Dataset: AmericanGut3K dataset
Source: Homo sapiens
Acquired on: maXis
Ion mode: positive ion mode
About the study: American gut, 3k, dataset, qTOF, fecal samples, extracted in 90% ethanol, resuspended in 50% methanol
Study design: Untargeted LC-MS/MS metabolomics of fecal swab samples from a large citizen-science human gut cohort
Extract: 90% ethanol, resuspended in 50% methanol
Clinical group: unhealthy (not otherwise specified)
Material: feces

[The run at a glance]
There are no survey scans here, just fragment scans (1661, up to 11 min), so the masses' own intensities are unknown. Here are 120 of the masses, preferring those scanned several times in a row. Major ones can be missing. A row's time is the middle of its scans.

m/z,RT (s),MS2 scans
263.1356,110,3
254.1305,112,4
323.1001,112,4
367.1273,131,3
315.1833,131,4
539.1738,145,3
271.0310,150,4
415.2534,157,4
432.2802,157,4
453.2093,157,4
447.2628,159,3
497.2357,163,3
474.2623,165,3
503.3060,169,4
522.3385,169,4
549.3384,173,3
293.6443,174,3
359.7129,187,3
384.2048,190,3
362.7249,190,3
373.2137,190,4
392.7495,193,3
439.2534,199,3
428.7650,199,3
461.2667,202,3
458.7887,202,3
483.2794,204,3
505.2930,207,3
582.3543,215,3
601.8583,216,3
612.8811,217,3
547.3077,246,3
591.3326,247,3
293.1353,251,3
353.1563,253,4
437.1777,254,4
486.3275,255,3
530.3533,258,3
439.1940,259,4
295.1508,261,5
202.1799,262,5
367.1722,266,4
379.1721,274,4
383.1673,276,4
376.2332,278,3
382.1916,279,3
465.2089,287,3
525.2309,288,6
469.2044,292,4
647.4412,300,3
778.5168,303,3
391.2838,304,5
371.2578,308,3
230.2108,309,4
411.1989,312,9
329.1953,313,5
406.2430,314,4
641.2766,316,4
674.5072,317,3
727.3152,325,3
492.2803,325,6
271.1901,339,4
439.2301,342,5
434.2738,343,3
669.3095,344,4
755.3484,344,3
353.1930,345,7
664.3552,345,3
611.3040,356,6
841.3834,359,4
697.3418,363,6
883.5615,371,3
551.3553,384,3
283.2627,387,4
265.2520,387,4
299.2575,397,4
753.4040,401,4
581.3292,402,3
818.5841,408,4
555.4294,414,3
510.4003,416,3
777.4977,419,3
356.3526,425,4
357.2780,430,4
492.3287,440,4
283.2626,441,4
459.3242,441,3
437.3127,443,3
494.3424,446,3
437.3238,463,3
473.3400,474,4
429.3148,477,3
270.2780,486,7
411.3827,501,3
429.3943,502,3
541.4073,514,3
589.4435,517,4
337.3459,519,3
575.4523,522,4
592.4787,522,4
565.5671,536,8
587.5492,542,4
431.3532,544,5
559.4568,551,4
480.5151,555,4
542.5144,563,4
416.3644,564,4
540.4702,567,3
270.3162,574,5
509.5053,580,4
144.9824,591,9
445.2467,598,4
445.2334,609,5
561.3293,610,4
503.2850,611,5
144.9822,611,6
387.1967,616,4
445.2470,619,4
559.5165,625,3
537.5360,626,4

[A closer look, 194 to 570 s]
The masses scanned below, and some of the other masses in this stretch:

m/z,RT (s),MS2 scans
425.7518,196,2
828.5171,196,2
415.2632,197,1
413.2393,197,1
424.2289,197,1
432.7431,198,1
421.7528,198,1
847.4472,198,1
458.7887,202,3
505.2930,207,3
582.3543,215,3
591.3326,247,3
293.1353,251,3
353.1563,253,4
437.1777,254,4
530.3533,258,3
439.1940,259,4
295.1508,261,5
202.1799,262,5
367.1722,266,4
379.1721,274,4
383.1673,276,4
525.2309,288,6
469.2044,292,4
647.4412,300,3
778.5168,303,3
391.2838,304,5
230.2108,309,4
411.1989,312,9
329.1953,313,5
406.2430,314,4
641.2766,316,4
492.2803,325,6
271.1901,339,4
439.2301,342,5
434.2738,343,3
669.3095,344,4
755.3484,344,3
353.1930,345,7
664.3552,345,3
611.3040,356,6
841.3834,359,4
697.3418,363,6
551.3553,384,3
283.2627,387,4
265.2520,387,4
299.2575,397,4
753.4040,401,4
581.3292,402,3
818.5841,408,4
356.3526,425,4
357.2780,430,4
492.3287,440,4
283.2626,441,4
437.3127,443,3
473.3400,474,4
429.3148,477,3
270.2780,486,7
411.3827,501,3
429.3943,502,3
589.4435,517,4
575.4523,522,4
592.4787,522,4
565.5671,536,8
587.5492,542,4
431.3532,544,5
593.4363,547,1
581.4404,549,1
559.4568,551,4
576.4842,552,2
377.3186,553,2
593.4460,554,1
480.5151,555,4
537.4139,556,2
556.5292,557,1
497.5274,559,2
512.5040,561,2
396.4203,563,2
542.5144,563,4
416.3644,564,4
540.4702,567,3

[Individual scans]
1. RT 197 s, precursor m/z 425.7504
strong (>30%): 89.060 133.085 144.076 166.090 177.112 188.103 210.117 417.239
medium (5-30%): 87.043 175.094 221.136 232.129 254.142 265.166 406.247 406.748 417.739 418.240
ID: By mass alone: 144.076 C5H10N3O2+, 89.060 C4H9O2+, 87.043 C4H7O2+. Often a marker: 89.060 (polyethylene glycol unit); isomers are possible.

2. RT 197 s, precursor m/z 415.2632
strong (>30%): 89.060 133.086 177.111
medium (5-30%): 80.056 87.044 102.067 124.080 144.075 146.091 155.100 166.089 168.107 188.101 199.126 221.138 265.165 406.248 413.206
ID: By mass alone: 89.060 C4H9O2+, 87.044 C4H7O2+. Often a marker: 89.060 (polyethylene glycol unit); isomers are possible.

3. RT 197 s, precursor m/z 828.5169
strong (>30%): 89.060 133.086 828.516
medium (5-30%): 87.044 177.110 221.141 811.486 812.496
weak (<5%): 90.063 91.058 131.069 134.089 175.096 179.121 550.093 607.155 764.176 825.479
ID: Tentatively OCCOCCOCCOCCOCCOCCOCCOCCOCCOCCOCCOCCOCCOCCOCCOCCOCCOCCO (C36H74O19, [M+NH4]+). Confidence 0.61. Likely class: Organooxygen compounds.
Assigned peaks:
- 87.044 C4H7O2+
- 89.060 C4H9O2+
- 131.069 C6H11O3+
- 175.096 C8H15O4+
- 221.141 C13H19NO2+•
- 811.486 C36H75O19+ loss of NH3
- 828.516 C36H78NO19+ precursor
Structure candidates for C36H74O19 [M+NH4]+, most likely first:
- 0.61 OCCOCCOCCOCCOCCOCCOCCOCCOCCOCCOCCOCCOCCOCCOCCOCCOCCOCCO
- 0.39 not listed

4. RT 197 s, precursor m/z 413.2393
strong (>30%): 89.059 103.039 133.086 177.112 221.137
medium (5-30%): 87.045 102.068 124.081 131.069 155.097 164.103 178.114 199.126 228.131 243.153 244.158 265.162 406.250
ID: Reads as magnesium adduct ion (MgC15H39N3O6S+). Confidence 0.61.

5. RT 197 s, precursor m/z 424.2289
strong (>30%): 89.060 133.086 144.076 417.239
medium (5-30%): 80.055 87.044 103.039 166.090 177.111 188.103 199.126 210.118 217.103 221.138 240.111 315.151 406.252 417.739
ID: Reads as magnesium adduct ion (MgC16H37N4O5Cl+). Confidence 0.66.

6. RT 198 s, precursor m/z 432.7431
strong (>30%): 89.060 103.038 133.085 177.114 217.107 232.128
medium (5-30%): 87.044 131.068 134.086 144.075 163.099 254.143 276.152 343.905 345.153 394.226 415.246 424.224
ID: By mass alone: 103.038 C4H7O3+, 89.060 C4H9O2+, 87.044 C4H7O2+. Often a marker: 89.060 (polyethylene glycol unit); isomers are possible.

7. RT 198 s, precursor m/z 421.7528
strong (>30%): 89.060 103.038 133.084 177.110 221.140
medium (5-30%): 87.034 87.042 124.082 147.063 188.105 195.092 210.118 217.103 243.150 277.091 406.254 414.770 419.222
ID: By mass alone: 103.038 C4H7O3+, 89.060 C4H9O2+. Often a marker: 89.060 (polyethylene glycol unit); isomers are possible.

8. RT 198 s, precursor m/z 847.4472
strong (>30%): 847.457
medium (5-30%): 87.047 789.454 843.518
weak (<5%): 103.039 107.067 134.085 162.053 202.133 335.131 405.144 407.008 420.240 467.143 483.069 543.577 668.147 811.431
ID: By mass alone: 103.039 C4H7O3+.

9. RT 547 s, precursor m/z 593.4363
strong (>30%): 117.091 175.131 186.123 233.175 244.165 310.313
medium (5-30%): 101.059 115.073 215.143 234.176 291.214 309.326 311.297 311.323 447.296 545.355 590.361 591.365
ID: By mass alone: 117.091 C6H13O2+.

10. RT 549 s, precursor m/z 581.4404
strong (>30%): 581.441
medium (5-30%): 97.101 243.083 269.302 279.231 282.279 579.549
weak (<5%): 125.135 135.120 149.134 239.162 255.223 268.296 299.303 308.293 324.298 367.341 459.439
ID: Tentative composition C32H62NaO7+. This scan alone may not settle the call.

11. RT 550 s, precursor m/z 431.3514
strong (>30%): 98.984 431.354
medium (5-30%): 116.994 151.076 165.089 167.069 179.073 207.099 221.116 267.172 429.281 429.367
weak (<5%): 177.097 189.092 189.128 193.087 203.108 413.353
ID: Tentative composition C28H47O3+. This scan alone may not settle the call.

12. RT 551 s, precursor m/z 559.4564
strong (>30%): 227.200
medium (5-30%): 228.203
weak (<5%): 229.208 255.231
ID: [M+H]+ of C32H62O7; a weak lead is CCCCCCCCCCCC(=O)OCCOCCOCCOCCOC(=O)CCCCCCCCCCC or something close to it. Confidence 0.67.
Assigned peaks:
- 227.200 C14H27O2+
- 255.231 C16H31O2+

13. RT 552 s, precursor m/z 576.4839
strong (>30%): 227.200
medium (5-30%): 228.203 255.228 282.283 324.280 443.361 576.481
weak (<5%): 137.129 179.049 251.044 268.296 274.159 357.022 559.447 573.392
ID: Elutes with scan 12, and together they fit one molecule, C32H62O7, as [M+H]+ there and [M+NH4]+ here. That would make the ion C32H66NO7+.
Assigned peaks:
- 227.200 C14H27O2+
- 576.481 C32H66NO7+ precursor

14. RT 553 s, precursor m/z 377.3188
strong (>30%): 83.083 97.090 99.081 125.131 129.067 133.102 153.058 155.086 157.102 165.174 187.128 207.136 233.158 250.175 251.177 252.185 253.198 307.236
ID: By mass alone: 157.102 C12H13+, 155.086 C12H11+, 99.081 C6H11O+.

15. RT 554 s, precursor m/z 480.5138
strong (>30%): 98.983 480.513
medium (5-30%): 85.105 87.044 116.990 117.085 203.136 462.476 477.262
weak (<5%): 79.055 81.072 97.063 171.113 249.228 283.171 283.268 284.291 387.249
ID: Tentative composition C32H66NO+. This scan alone may not settle the call.

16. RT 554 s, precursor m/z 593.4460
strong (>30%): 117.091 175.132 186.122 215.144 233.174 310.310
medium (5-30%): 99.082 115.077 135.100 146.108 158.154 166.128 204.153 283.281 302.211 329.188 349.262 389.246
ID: By mass alone: 158.154 C9H20NO+, 117.091 C6H13O2+.

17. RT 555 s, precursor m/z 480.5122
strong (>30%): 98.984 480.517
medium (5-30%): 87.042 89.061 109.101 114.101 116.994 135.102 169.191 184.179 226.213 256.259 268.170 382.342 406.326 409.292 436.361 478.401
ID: By mass alone: 135.102 C6H15O3+, 109.101 C8H13+.

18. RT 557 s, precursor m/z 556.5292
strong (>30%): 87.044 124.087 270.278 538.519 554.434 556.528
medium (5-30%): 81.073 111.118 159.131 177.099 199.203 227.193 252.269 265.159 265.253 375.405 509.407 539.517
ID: Tentative composition C34H70NO4+.

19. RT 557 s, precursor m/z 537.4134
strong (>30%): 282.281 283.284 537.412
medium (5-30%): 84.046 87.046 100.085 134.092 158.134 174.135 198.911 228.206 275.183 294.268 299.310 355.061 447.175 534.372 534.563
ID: Tentative composition C30H58NaO6+. This ion alone may not settle the call. Much of the strong signal is not assigned to this ion.

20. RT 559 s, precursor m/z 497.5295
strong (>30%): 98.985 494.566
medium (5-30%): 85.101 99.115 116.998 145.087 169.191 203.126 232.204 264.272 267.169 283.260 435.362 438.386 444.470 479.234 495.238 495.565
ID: By mass alone: 85.101 C6H13+.

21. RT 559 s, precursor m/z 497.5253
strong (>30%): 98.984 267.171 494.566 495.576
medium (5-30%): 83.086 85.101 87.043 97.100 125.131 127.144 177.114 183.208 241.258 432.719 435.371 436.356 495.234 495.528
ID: By mass alone: 97.100 C7H13+, 85.101 C6H13+, 83.086 C6H11+.

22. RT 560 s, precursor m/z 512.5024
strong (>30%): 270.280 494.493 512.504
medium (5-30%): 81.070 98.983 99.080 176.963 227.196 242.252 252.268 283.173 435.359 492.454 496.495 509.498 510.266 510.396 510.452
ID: C32H66NO3+; most likely C32H65NO3 as [M+H]+. No structure assigned.

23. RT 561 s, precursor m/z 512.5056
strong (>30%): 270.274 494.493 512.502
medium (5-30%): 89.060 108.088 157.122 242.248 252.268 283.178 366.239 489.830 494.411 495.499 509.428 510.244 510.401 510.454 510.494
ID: C32H66NO3+; most likely C32H65NO3 as [M+H]+. No structure assigned. Confidence 0.83. Likely class: Sphingolipids.
Assigned peaks:
- 157.122 C9H17O2+
- 242.248 C15H32NO+
- 252.268 C17H34N+
- 494.493 C32H64NO2+ loss of H2O
- 512.502 C32H66NO3+ precursor

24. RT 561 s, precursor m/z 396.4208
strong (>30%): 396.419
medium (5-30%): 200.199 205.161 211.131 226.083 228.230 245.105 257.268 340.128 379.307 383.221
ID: Tentative composition C26H54NO+.

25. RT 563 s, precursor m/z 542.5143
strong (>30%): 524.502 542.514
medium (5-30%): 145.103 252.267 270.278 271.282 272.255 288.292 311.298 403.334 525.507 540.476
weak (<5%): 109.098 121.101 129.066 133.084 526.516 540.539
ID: Probably Cer 33:0;O3, C33H67NO4, as [M+H]+. This scan alone may not settle the call. Confidence 0.70.
Assigned peaks:
- 121.101 C9H13+
- 252.267 C17H34N+
- 270.278 C17H36NO+
- 524.502 C33H66NO3+ loss of H2O
- 542.514 C33H68NO4+ precursor

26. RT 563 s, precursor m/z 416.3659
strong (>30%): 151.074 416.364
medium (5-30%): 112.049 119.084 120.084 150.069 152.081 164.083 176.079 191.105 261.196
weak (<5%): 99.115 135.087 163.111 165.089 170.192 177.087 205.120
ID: By mass alone: 119.084 C9H11+, 112.049 C4H6N3O+.

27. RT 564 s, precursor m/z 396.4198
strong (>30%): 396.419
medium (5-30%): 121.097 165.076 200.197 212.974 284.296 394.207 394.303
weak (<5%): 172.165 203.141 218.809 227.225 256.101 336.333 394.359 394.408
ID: Tentative composition C26H54NO+.

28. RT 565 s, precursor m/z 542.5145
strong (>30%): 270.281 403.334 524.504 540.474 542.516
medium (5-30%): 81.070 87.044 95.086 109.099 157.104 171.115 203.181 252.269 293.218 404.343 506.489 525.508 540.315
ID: Probably Cer 33:0;O3, C33H67NO4, as [M+H]+.

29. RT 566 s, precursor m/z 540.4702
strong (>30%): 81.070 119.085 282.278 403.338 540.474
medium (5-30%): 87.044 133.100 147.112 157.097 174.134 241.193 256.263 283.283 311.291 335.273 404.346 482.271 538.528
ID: By mass alone: 147.112 C6H15N2O2+, 119.085 C9H11+, 87.044 C4H7O2+, 81.070 C6H9+.

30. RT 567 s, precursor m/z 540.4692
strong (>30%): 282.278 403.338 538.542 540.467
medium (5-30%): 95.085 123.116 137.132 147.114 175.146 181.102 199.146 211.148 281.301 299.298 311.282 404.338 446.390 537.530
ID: By mass alone: 137.132 C10H17+, 123.116 C9H15+, 95.085 C7H11+.

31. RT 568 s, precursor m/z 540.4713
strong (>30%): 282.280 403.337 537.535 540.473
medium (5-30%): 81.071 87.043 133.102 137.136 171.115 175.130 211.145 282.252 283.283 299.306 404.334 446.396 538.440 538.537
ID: By mass alone: 87.043 C4H7O2+.

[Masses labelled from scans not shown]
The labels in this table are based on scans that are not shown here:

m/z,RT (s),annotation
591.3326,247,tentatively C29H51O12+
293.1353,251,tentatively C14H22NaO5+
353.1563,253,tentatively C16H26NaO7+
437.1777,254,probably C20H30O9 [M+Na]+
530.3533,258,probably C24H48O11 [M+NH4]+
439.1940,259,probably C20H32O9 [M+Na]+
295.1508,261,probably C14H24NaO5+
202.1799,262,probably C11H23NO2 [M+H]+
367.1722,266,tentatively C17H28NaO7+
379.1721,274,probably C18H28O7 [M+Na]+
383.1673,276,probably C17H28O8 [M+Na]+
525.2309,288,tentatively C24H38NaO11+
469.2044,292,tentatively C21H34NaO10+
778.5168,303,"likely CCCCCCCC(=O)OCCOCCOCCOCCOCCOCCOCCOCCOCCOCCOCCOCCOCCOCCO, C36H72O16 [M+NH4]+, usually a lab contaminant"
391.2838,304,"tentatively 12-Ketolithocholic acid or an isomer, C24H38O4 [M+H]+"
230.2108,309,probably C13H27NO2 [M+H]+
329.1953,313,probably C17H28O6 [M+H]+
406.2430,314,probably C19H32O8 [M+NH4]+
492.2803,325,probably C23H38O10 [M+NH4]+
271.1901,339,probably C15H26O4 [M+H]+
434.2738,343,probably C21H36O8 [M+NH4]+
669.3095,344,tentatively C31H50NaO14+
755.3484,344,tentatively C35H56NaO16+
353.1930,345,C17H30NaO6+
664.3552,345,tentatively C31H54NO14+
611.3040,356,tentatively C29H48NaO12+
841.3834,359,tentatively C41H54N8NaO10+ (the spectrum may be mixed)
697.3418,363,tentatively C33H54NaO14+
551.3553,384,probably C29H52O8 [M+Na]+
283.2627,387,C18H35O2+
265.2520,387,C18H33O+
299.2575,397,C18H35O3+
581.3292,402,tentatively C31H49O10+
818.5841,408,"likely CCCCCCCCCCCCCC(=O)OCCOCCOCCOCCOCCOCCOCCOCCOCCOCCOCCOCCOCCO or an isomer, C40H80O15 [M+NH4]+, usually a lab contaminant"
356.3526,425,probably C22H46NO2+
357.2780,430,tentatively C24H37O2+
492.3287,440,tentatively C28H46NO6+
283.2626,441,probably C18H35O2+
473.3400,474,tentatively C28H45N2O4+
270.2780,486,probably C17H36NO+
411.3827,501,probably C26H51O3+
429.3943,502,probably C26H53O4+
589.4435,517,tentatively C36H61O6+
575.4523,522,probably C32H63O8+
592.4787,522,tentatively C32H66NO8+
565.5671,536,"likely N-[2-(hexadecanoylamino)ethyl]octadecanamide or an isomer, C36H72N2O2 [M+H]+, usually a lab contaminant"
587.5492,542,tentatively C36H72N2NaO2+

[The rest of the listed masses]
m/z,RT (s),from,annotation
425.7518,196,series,"likely an ethoxylated polymer, one of a series 44.026 Da apart in neutral mass"
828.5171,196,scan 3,"tentatively OCCOCCOCCOCCOCCOCCOCCOCCOCCOCCOCCOCCOCCOCCOCCOCCOCCOCCO, C36H74O19 [M+NH4]+, usually a lab contaminant"
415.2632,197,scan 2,unassigned
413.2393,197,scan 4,"probably a magnesium adduct ion, in a PEG-type series, so probably a contaminant"
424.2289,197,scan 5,probably a magnesium adduct ion
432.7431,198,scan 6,unassigned
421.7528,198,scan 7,unassigned
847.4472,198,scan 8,unassigned
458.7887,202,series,"likely an ethoxylated polymer, one of a series 44.026 Da apart in neutral mass"
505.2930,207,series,"likely an ethoxylated polymer, one of a series 44.026 Da apart in neutral mass"
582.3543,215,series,"likely an ethoxylated polymer, one of a series 44.026 Da apart in neutral mass"
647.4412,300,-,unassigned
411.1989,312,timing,probably [M+Na]+ of the molecule that gives 406.2430 (C19H32O8)
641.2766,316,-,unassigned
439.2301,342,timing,probably [M+Na]+ of the molecule that gives 434.2738 (C21H36O8)
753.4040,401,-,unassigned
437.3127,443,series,"likely an ethoxylated polymer, one of a series 44.026 Da apart in neutral mass"
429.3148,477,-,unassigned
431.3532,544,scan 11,tentatively C28H47O3+
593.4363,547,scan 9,unassigned
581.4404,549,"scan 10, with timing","probably [M+Na]+ of the molecule that gives 559.4568 (C32H62O7), usually a lab contaminant"
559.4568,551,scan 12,"tentatively CCCCCCCCCCCC(=O)OCCOCCOCCOCCOC(=O)CCCCCCCCCCC or an isomer, C32H62O7 [M+H]+, usually a lab contaminant"
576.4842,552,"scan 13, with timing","probably [M+NH4]+ of the molecule that gives 559.4568 (C32H62O7), usually a lab contaminant"
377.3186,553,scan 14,unassigned
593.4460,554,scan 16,unassigned
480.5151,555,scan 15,tentatively C32H66NO+
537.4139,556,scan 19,tentatively C30H58NaO6+ (the spectrum may be mixed)
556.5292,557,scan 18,tentatively C34H70NO4+
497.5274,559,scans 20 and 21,unassigned
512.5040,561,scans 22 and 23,probably C32H65NO3 [M+H]+
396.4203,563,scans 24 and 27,tentatively C26H54NO+
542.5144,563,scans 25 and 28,"likely Cer 33:0;O3, C33H67NO4 [M+H]+"
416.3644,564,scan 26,unassigned
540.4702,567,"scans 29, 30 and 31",unassigned

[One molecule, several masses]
- At 314 s, 2 masses probably come from one molecule, C19H32O8: 406.2430 [M+NH4]+ and 411.1989 [M+Na]+.
- At 343 s, 2 masses probably come from one molecule, C21H36O8: 434.2738 [M+NH4]+ and 439.2301 [M+Na]+.
- At 551 s, 3 masses probably come from one molecule, tentatively CCCCCCCCCCCC(=O)OCCOCCOCCOCCOC(=O)CCCCCCCCCCC or an isomer (C32H62O7), usually a lab contaminant: 559.4568 [M+H]+, 581.4404 [M+Na]+ and 576.4842 [M+NH4]+.